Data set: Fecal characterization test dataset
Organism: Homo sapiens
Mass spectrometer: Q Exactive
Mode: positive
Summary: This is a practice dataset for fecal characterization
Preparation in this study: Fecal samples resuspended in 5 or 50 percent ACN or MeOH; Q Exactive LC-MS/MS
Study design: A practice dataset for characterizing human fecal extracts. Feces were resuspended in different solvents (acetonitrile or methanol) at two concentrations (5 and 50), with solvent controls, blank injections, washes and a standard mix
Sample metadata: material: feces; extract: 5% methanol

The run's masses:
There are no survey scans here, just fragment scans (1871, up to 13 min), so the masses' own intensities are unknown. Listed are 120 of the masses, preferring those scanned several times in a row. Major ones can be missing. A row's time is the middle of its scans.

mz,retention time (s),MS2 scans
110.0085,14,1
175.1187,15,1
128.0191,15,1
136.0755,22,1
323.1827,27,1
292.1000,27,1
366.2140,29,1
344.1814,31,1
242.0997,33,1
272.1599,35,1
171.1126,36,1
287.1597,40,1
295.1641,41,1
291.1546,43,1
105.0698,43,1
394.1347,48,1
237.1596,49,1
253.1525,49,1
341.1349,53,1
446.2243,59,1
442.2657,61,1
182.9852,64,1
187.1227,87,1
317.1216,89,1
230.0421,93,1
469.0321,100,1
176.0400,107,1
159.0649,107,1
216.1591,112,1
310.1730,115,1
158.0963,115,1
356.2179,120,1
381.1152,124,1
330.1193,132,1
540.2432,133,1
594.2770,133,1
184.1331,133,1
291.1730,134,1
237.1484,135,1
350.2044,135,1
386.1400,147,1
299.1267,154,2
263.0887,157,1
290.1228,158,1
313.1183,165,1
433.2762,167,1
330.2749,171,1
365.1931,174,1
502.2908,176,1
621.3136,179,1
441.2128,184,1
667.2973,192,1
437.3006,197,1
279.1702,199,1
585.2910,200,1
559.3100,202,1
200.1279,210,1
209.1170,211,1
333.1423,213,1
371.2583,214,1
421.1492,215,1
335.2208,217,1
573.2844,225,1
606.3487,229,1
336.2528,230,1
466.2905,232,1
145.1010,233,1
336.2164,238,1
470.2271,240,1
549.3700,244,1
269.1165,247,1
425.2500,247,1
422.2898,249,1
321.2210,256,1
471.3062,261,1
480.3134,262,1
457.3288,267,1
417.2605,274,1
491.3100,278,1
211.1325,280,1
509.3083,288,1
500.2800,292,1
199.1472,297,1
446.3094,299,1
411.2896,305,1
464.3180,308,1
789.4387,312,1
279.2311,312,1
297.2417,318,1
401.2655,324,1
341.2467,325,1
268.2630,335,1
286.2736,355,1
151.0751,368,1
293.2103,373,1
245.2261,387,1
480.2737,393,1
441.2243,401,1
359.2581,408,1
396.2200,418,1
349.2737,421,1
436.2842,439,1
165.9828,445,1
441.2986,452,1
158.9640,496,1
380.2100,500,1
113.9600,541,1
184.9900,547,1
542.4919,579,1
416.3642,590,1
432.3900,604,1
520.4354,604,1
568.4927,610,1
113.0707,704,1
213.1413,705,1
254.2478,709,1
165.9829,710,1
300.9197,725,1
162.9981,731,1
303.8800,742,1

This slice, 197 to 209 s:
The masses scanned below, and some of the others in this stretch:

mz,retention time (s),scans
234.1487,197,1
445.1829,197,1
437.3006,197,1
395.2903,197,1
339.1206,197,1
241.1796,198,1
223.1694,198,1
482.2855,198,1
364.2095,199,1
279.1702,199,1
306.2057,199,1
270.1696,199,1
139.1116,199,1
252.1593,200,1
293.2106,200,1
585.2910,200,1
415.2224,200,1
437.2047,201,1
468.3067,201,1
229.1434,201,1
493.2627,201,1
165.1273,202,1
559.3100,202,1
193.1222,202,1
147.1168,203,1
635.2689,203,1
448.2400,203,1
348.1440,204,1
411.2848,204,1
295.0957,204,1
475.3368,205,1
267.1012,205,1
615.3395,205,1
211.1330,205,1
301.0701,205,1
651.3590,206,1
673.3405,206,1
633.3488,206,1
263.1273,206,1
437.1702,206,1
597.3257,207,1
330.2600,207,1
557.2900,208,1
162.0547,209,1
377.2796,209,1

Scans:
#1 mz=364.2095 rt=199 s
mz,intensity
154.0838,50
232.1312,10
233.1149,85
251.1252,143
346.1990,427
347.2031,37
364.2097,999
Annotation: Likely formula C18H31NO5 ([M+Na]+, ion C18H31NNaO5+). Estimated probability 0.80.
Fragment ions:
154.0838 C6H13NNaO2+
233.1149 C12H18NaO3+
251.1252 C12H20NaO4+
346.1990 C18H29NNaO4+ loss of H2O
364.2097 precursor

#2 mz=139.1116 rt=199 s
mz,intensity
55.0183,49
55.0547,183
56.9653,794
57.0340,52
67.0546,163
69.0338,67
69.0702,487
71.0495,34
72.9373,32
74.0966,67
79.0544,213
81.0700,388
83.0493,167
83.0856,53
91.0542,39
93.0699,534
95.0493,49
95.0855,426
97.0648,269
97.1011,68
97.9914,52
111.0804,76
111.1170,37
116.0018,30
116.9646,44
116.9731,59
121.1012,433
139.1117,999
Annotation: The ion is C9H15O+. Estimated probability 1.00.
Possible structures (probability):
Trans,cis-2,6-Nonadienal, CCC=CCCC=CC=O as [M+H]+ 10%
4-Hydroxynonenal, CCCCCC(O)C=CC=O as [M+H-H2O]+ 5%
2-prop-2-enylcyclohexan-1-one, C=CCC1CCCCC1=O as [M+H]+ 3%
other 82%
Fragment ions:
55.0183 C3H3O+ loss of C6H12
55.0547 C4H7+ loss of C5H8O
57.0340 C3H5O+ loss of C6H10
67.0546 C5H7+ loss of C4H8O
69.0338 C4H5O+ loss of C5H10
69.0702 C5H9+ loss of C4H6O
71.0495 C4H7O+ loss of C5H8
79.0544 C6H7+ loss of C3H8O
81.0700 C6H9+ loss of C3H6O
83.0493 C5H7O+ loss of C4H8
83.0856 C6H11+ loss of C3H4O
91.0542 C7H7+
93.0699 C7H9+ loss of C2H6O
95.0493 C6H7O+ loss of C3H8
95.0855 C7H11+ loss of C2H4O
97.0648 C6H9O+ loss of C3H6
97.1011 C7H13+ loss of C2H2O
111.0804 C7H11O+ loss of C2H4
111.1170 C8H15+ loss of CO
121.1012 C9H13+ loss of H2O
139.1117 precursor

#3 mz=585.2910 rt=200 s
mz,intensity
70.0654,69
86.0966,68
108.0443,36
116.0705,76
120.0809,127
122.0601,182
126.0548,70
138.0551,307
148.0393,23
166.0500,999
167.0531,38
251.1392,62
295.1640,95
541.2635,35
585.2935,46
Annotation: By mass alone: 138.0551 C7H8NO2+, 126.0548 C6H8NO2+, 122.0601 C7H8NO+, 120.0809 C8H10N+, 116.0705 C5H10NO2+, 86.0966 C5H12N+, 70.0654 C4H8N+. Formula candidates: C30H41N4O8+, score 0.10.

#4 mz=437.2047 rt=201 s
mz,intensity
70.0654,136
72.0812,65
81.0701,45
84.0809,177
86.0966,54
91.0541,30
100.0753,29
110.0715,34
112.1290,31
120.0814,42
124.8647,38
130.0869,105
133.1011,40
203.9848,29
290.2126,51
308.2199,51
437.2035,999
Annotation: Likely formula C23H30N2O5 ([M+Na]+, ion C23H30N2NaO5+). Estimated probability 0.90. Class: Phenols. This ion alone may not settle the call.
Fragment ions:
70.0654 C4H8N+
72.0812 C4H10N+
81.0701 C6H9+
84.0809 C5H10N+
86.0966 C5H12N+
91.0541 C7H7+
100.0753 C5H10NO+
120.0814 C8H10N+
130.0869 C6H12NO2+
133.1011 C10H13+
437.2035 precursor

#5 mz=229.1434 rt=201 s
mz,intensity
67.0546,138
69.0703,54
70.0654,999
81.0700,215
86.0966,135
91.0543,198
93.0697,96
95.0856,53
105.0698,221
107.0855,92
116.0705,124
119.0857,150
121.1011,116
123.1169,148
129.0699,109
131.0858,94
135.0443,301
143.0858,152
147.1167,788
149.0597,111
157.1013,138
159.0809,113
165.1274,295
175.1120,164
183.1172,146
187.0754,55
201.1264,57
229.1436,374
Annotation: Losses from the precursor: 3 H2O to 175.1120, CH2O2 + H2O to 165.1274. By mass alone: 165.1274 C11H17O+, 123.1169 C9H15+, 121.1011 C9H13+, 107.0855 C8H11+, 95.0856 C7H11+, 93.0697 C7H9+, 86.0966 C5H12N+, 81.0700 C6H9+, 70.0654 C4H8N+, 69.0703 C5H9+, 67.0546 C5H7+.

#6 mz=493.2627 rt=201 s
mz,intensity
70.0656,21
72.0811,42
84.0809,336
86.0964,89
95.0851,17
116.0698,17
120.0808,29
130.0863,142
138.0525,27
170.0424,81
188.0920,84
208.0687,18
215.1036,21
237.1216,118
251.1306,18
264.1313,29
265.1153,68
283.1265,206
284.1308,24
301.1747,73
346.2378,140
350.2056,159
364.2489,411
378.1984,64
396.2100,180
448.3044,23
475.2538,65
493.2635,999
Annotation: Losses from the precursor: H2O to 475.2538. By mass alone: 130.0863 C6H12NO2+, 120.0808 C8H10N+, 86.0964 C5H12N+, 84.0809 C5H10N+, 72.0811 C4H10N+, 70.0656 C4H8N+. Formula candidates: C22H38N4NaO7+, score 0.12.

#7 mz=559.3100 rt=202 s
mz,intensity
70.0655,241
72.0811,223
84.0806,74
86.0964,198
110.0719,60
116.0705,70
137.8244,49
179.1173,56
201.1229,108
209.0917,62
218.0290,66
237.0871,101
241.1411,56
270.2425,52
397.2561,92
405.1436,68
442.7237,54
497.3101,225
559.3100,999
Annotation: By mass alone: 116.0705 C5H10NO2+, 86.0964 C5H12N+, 84.0806 C5H10N+, 72.0811 C4H10N+, 70.0655 C4H8N+.

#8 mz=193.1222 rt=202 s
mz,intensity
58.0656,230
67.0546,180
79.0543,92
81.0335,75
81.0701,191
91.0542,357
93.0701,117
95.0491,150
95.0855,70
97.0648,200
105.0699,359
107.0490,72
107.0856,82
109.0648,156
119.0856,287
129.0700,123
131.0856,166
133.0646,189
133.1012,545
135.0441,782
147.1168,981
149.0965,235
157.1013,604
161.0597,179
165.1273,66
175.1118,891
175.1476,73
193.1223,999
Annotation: The ion is C12H17O2+. Estimated probability 1.00.
Fragment ions:
67.0546 C5H7+
79.0543 C6H7+
81.0335 C5H5O+
81.0701 C6H9+
91.0542 C7H7+
93.0701 C7H9+
95.0491 C6H7O+ loss of C6H10O
95.0855 C7H11+ loss of C5H6O2
97.0648 C6H9O+ loss of C6H8O
105.0699 C8H9+ loss of C4H8O2
107.0490 C7H7O+ loss of C5H10O
107.0856 C8H11+ loss of C4H6O2
109.0648 C7H9O+ loss of C5H8O
119.0856 C9H11+ loss of C3H6O2
129.0700 C10H9+
131.0856 C10H11+ loss of C2H6O2
133.0646 C9H9O+ loss of C3H8O
133.1012 C10H13+ loss of C2H4O2
135.0441 C8H7O2+ loss of C4H10
147.1168 C11H15+ loss of CH2O2
149.0965 C10H13O+ loss of C2H4O
157.1013 C12H13+ loss of 2 H2O
165.1273 C11H17O+ loss of CO
175.1118 C12H15O+ loss of H2O
193.1223 precursor

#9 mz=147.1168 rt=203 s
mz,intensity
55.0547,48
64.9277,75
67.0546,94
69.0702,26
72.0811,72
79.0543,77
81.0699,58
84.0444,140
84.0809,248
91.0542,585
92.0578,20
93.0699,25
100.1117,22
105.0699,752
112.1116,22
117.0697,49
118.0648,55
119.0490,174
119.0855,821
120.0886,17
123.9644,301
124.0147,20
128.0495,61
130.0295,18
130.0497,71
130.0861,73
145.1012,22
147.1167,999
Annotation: Losses from the precursor: C2H4 to 119.0855, C3H6 to 105.0699, C4H8 to 91.0542. By mass alone: 119.0855 C9H11+, 117.0697 C9H9+, 105.0699 C8H9+, 91.0542 C7H7+, 81.0699 C6H9+, 79.0543 C6H7+, 67.0546 C5H7+, 55.0547 C4H7+.

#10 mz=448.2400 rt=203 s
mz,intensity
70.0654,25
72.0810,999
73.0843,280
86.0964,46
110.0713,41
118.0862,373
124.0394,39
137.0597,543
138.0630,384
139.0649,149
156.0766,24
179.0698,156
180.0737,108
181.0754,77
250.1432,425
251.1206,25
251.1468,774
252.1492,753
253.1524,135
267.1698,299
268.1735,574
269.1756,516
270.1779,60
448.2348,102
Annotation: By mass alone: 118.0862 C5H12NO2+, 72.0810 C4H10N+.

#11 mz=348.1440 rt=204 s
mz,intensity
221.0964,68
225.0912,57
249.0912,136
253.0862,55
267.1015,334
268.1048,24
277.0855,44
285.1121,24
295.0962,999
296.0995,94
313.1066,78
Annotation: The ion is C18H22NO6+. Estimated probability 0.99.
Fragment ions:
221.0964 C16H13O+
225.0912 C15H13O2+
249.0912 C17H13O2+
253.0862 C16H13O3+
267.1015 C17H15O3+
277.0855 C18H13O3+
295.0962 C18H15O4+ loss of 2 H2O + NH3
313.1066 C18H17O5+ loss of H2O + NH3

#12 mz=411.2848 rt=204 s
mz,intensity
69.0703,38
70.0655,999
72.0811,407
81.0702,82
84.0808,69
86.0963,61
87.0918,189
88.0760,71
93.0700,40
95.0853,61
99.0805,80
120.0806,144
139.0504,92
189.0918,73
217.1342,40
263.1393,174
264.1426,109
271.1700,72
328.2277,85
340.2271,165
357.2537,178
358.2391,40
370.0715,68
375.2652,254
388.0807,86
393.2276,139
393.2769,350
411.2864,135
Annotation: Likely formula C22H38N2O5 ([M+H]+, ion C22H39N2O5+). Estimated probability 0.79.
Fragment ions:
70.0655 C4H8N+
72.0811 C4H10N+
81.0702 C6H9+
84.0808 C5H10N+
86.0963 C5H12N+
87.0918 C4H11N2+
88.0760 C4H10NO+
95.0853 C7H11+
99.0805 C6H11O+
120.0806 C8H10N+
139.0504 C6H7N2O2+
189.0918 C12H13O2+
217.1342 C13H17N2O+
328.2277 C21H30NO2+
340.2271 C22H30NO2+
357.2537 C22H33N2O2+ loss of 3 H2O
375.2652 C22H35N2O3+ loss of 2 H2O
411.2864 precursor

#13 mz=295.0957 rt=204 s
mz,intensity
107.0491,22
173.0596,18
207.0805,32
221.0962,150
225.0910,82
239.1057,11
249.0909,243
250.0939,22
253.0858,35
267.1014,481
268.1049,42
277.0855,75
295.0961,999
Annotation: The ion is C18H15O4+. Estimated probability 1.00.
Fragment ions:
107.0491 C7H7O+
207.0805 C15H11O+ loss of C3H4O3
221.0962 C16H13O+ loss of C2H2O3
225.0910 C15H13O2+ loss of C3H2O2
249.0909 C17H13O2+ loss of CH2O2
253.0858 C16H13O3+ loss of C2H2O
267.1014 C17H15O3+ loss of CO
277.0855 C18H13O3+ loss of H2O
295.0961 precursor

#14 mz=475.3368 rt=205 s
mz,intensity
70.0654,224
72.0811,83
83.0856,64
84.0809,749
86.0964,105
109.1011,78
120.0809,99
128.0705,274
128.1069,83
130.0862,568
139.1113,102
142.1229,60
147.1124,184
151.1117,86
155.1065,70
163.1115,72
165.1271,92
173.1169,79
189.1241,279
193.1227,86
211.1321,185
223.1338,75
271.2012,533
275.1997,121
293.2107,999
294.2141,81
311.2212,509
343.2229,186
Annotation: Tentative composition C24H47N2O7+. Estimated probability 0.59.
Fragment ions:
70.0654 C4H8N+
72.0811 C4H10N+
83.0856 C6H11+
84.0809 C5H10N+
86.0964 C5H12N+
109.1011 C8H13+
120.0809 C8H10N+
128.0705 C6H10NO2+
128.1069 C7H14NO+
130.0862 C6H12NO2+
139.1113 C9H15O+
142.1229 C8H16NO+
147.1124 C6H15N2O2+
151.1117 C10H15O+
155.1065 C9H15O2+
163.1115 C11H15O+
165.1271 C11H17O+
173.1169 C9H17O3+
189.1241 C8H17N2O3+
193.1227 C12H17O2+
211.1321 C12H19O3+
271.2012 C14H27N2O3+
311.2212 C18H31O4+
343.2229 C17H31N2O5+

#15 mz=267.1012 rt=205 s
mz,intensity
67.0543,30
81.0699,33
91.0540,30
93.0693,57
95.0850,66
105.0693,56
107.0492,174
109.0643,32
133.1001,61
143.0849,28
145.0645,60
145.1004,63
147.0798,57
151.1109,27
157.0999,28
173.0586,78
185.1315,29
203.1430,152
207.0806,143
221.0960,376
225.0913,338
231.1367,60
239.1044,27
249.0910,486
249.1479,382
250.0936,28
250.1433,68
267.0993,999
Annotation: Losses from the precursor: H2O to 249.0910, C2H2O to 225.0913, CH2O2 to 221.0960, C2H4O2 to 207.0806. By mass alone: 143.0849 C11H11+, 107.0492 C7H7O+, 105.0693 C8H9+, 95.0850 C7H11+, 93.0693 C7H9+, 91.0540 C7H7+, 81.0699 C6H9+, 67.0543 C5H7+.

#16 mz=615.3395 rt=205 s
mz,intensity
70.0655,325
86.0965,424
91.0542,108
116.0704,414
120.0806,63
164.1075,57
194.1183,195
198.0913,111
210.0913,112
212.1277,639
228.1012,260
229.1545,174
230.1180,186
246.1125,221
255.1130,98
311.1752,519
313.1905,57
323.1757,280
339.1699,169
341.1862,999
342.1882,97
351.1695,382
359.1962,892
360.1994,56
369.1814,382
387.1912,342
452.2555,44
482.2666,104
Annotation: By mass alone: 164.1075 C10H14NO+, 120.0806 C8H10N+, 116.0704 C5H10NO2+, 91.0542 C7H7+, 86.0965 C5H12N+, 70.0655 C4H8N+.

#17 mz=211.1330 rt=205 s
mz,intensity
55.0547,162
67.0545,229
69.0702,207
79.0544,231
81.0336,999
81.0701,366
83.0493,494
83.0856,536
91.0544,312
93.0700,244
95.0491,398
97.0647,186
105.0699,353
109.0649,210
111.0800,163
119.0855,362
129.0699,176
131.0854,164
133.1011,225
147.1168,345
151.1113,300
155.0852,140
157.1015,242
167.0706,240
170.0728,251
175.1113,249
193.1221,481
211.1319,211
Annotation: The ion is C12H19O3+. Estimated probability 1.00.
Fragment ions:
55.0547 C4H7+
67.0545 C5H7+
69.0702 C5H9+
79.0544 C6H7+
81.0336 C5H5O+
81.0701 C6H9+
83.0493 C5H7O+
83.0856 C6H11+
91.0544 C7H7+
93.0700 C7H9+
95.0491 C6H7O+
97.0647 C6H9O+
105.0699 C8H9+
109.0649 C7H9O+
111.0800 C7H11O+
119.0855 C9H11+ loss of C3H8O3
129.0699 C10H9+
131.0854 C10H11+
133.1011 C10H13+ loss of C2H6O3
147.1168 C11H15+ loss of CH2O2 + H2O
151.1113 C10H15O+ loss of C2H4O2
157.1015 C12H13+ loss of 3 H2O
167.0706 C9H11O3+ loss of C3H8
175.1113 C12H15O+ loss of 2 H2O
193.1221 C12H17O2+ loss of H2O
211.1319 precursor

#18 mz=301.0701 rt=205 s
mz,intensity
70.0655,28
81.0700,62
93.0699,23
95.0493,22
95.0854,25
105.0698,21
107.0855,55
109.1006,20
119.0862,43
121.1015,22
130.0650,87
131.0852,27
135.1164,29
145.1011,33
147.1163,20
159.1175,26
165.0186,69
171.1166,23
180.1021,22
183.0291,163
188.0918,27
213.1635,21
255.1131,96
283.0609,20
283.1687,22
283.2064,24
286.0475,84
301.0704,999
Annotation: Losses from the precursor: H2O to 283.0609. By mass alone: 145.1011 C11H13+, 131.0852 C10H11+, 130.0650 C9H8N+, 107.0855 C8H11+, 105.0698 C8H9+, 95.0854 C7H11+, 95.0493 C6H7O+, 93.0699 C7H9+, 81.0700 C6H9+, 70.0655 C4H8N+.

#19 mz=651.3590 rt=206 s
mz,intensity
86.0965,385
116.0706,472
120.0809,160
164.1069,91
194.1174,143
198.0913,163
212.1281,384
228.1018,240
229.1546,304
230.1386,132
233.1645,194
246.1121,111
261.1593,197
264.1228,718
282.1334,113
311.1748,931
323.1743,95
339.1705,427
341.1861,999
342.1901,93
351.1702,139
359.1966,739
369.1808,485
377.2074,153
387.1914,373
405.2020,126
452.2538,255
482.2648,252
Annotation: Tentative composition C32H51N4O10+. Estimated probability 0.64.
Fragment ions:
86.0965 C5H12N+
116.0706 C5H10NO2+
120.0809 C8H10N+
164.1069 C10H14NO+
194.1174 C11H16NO2+
198.0913 C13H12NO+
212.1281 C11H18NO3+
228.1018 C14H14NO2+
229.1546 C11H21N2O3+
230.1386 C11H20NO4+
233.1645 C14H21N2O+
246.1121 C14H16NO3+
261.1593 C15H21N2O2+
264.1228 C14H18NO4+
282.1334 C14H20NO5+
311.1748 C19H23N2O2+
323.1743 C20H23N2O2+
339.1705 C20H23N2O3+
341.1861 C20H25N2O3+
351.1702 C21H23N2O3+
359.1966 C20H27N2O4+
369.1808 C21H25N2O4+
377.2074 C20H29N2O5+
387.1914 C21H27N2O5+
405.2020 C21H29N2O6+
452.2538 C28H36O5+•
482.2648 C29H38O6+•

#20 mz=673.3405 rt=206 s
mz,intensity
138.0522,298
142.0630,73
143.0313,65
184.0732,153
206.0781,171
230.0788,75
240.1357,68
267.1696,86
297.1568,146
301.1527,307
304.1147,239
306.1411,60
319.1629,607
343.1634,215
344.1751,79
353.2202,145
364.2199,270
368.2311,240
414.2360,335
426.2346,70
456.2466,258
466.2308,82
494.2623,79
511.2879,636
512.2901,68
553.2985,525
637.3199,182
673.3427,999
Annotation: Likely formula C32H50N4O10 ([M+Na]+, ion C32H50N4NaO10+). Estimated probability 0.88.
Possible structures for C32H50N4O10 [M+Na]+ (probability):
CC(C)CC(NC(=O)C(Cc1ccccc1)NCC(=O)C(O)C(O)C(O)CO)C(=O)NC(CC(C)C)C(=O)N1CCCC1C(=O)O (in silico) 6%
CCC(C)C(NC(=O)C(Cc1ccccc1)NCC(=O)C(O)C(O)C(O)CO)C(=O)NC(CC(C)C)C(=O)N1CCCC1C(=O)O (in silico) 3%
CCC(C)C(NC(=O)C(CC(C)C)NC(=O)C(Cc1ccccc1)NCC(=O)C(O)C(O)C(O)CO)C(=O)N1CCCC1C(=O)O (in silico) 3%
other 88%
Fragment ions:
138.0522 C5H9NNaO2+
142.0630 C8H9NNa+
143.0313 C4H8NaO4+
206.0781 C9H13NNaO3+
230.0788 C11H13NNaO3+
240.1357 C14H19NNaO+
267.1696 C14H23N2O3+
301.1527 C15H22N2NaO3+
306.1411 C13H21N3NaO4+
319.1629 C15H24N2NaO4+
343.1634 C17H24N2NaO4+
344.1751 C22H22N3O+
353.2202 C20H30N2NaO2+
364.2199 C17H31N3NaO4+
368.2311 C20H31N3NaO2+
414.2360 C21H33N3NaO4+
456.2466 C23H35N3NaO5+
466.2308 C24H33N3NaO5+
494.2623 C26H37N3NaO5+
673.3427 precursor

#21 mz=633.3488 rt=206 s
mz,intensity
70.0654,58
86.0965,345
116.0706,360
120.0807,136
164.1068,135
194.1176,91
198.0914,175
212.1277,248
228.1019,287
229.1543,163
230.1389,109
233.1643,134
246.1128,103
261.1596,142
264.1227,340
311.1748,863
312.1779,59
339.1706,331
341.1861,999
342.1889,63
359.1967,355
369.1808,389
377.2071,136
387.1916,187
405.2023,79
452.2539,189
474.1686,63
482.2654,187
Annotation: By mass alone: 164.1068 C10H14NO+, 120.0807 C8H10N+, 116.0706 C5H10NO2+, 86.0965 C5H12N+, 70.0654 C4H8N+. Formula candidates: C32H49N4O9+, score 0.09.

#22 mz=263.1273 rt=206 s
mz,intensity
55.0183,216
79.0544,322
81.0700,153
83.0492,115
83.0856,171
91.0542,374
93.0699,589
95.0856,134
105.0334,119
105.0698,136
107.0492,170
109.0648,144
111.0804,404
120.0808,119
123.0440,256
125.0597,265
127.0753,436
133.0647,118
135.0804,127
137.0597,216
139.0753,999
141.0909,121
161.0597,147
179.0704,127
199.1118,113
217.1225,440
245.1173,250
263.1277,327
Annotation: Precursor ion composition C15H19O4+; no structure assigned.
Fragment ions:
55.0183 C3H3O+
79.0544 C6H7+
81.0700 C6H9+
83.0492 C5H7O+
83.0856 C6H11+
91.0542 C7H7+
93.0699 C7H9+
95.0856 C7H11+
105.0334 C7H5O+
105.0698 C8H9+
107.0492 C7H7O+
109.0648 C7H9O+
111.0804 C7H11O+
123.0440 C7H7O2+
125.0597 C7H9O2+
127.0753 C7H11O2+
133.0647 C9H9O+
135.0804 C9H11O+
137.0597 C8H9O2+
139.0753 C8H11O2+
141.0909 C8H13O2+
161.0597 C10H9O2+
179.0704 C10H11O3+ loss of C5H8O
199.1118 C14H15O+ loss of CH2O2 + H2O
217.1225 C14H17O2+ loss of CH2O2
245.1173 C15H17O3+ loss of H2O
263.1277 precursor

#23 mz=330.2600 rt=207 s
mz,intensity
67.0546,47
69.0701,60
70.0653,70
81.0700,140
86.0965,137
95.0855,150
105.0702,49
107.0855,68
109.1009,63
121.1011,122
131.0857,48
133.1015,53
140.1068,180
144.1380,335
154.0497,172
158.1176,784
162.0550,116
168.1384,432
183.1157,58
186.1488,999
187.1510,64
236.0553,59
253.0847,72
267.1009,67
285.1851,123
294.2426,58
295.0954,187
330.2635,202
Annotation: By mass alone: 121.1011 C9H13+, 109.1009 C8H13+, 107.0855 C8H11+, 95.0855 C7H11+, 86.0965 C5H12N+, 81.0700 C6H9+, 70.0653 C4H8N+, 69.0701 C5H9+.

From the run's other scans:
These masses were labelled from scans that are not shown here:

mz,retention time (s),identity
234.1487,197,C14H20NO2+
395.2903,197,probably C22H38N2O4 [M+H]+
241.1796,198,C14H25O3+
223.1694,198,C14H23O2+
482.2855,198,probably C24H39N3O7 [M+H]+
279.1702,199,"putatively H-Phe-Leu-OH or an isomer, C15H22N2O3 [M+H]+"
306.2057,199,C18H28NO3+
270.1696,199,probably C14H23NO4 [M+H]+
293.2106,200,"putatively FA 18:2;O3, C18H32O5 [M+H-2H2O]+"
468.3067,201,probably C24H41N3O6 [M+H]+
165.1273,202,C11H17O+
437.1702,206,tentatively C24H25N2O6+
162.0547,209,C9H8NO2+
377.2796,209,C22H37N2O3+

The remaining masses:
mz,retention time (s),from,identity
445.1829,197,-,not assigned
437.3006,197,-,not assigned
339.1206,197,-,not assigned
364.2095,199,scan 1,probably C18H31NO5 [M+Na]+
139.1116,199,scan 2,C9H15O+
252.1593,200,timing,probably [M+H-H2O]+ of the molecule that gives 270.1696 (C14H23NO4)
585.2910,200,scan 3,not assigned
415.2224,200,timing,probably [M+H]+ of the molecule that gives 437.2047 (C23H30N2O5)
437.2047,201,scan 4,probably C23H30N2O5 [M+Na]+
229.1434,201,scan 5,not assigned
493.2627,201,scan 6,not assigned
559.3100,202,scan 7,not assigned
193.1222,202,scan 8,C12H17O2+
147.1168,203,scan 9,not assigned
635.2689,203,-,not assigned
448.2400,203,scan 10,not assigned
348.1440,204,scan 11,C18H22NO6+
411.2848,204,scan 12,probably C22H38N2O5 [M+H]+
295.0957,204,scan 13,C18H15O4+
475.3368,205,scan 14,tentatively C24H47N2O7+
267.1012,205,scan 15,not assigned
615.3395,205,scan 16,not assigned
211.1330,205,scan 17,C12H19O3+
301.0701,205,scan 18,not assigned
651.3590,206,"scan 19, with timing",probably [M+H]+ of the molecule that gives 673.3405 (C32H50N4O10)
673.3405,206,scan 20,probably C32H50N4O10 [M+Na]+
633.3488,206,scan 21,not assigned
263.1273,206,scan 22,C15H19O4+
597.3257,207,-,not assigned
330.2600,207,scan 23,not assigned
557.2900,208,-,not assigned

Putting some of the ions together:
- At 199 s, 2 masses probably come from one molecule, C14H23NO4: 270.1696 [M+H]+ and 252.1593 [M+H-H2O]+.
- At 201 s, 2 masses probably come from one molecule, C23H30N2O5: 437.2047 [M+Na]+ and 415.2224 [M+H]+.
- At 206 s, 2 masses probably come from one molecule, C32H50N4O10: 673.3405 [M+Na]+ and 651.3590 [M+H]+.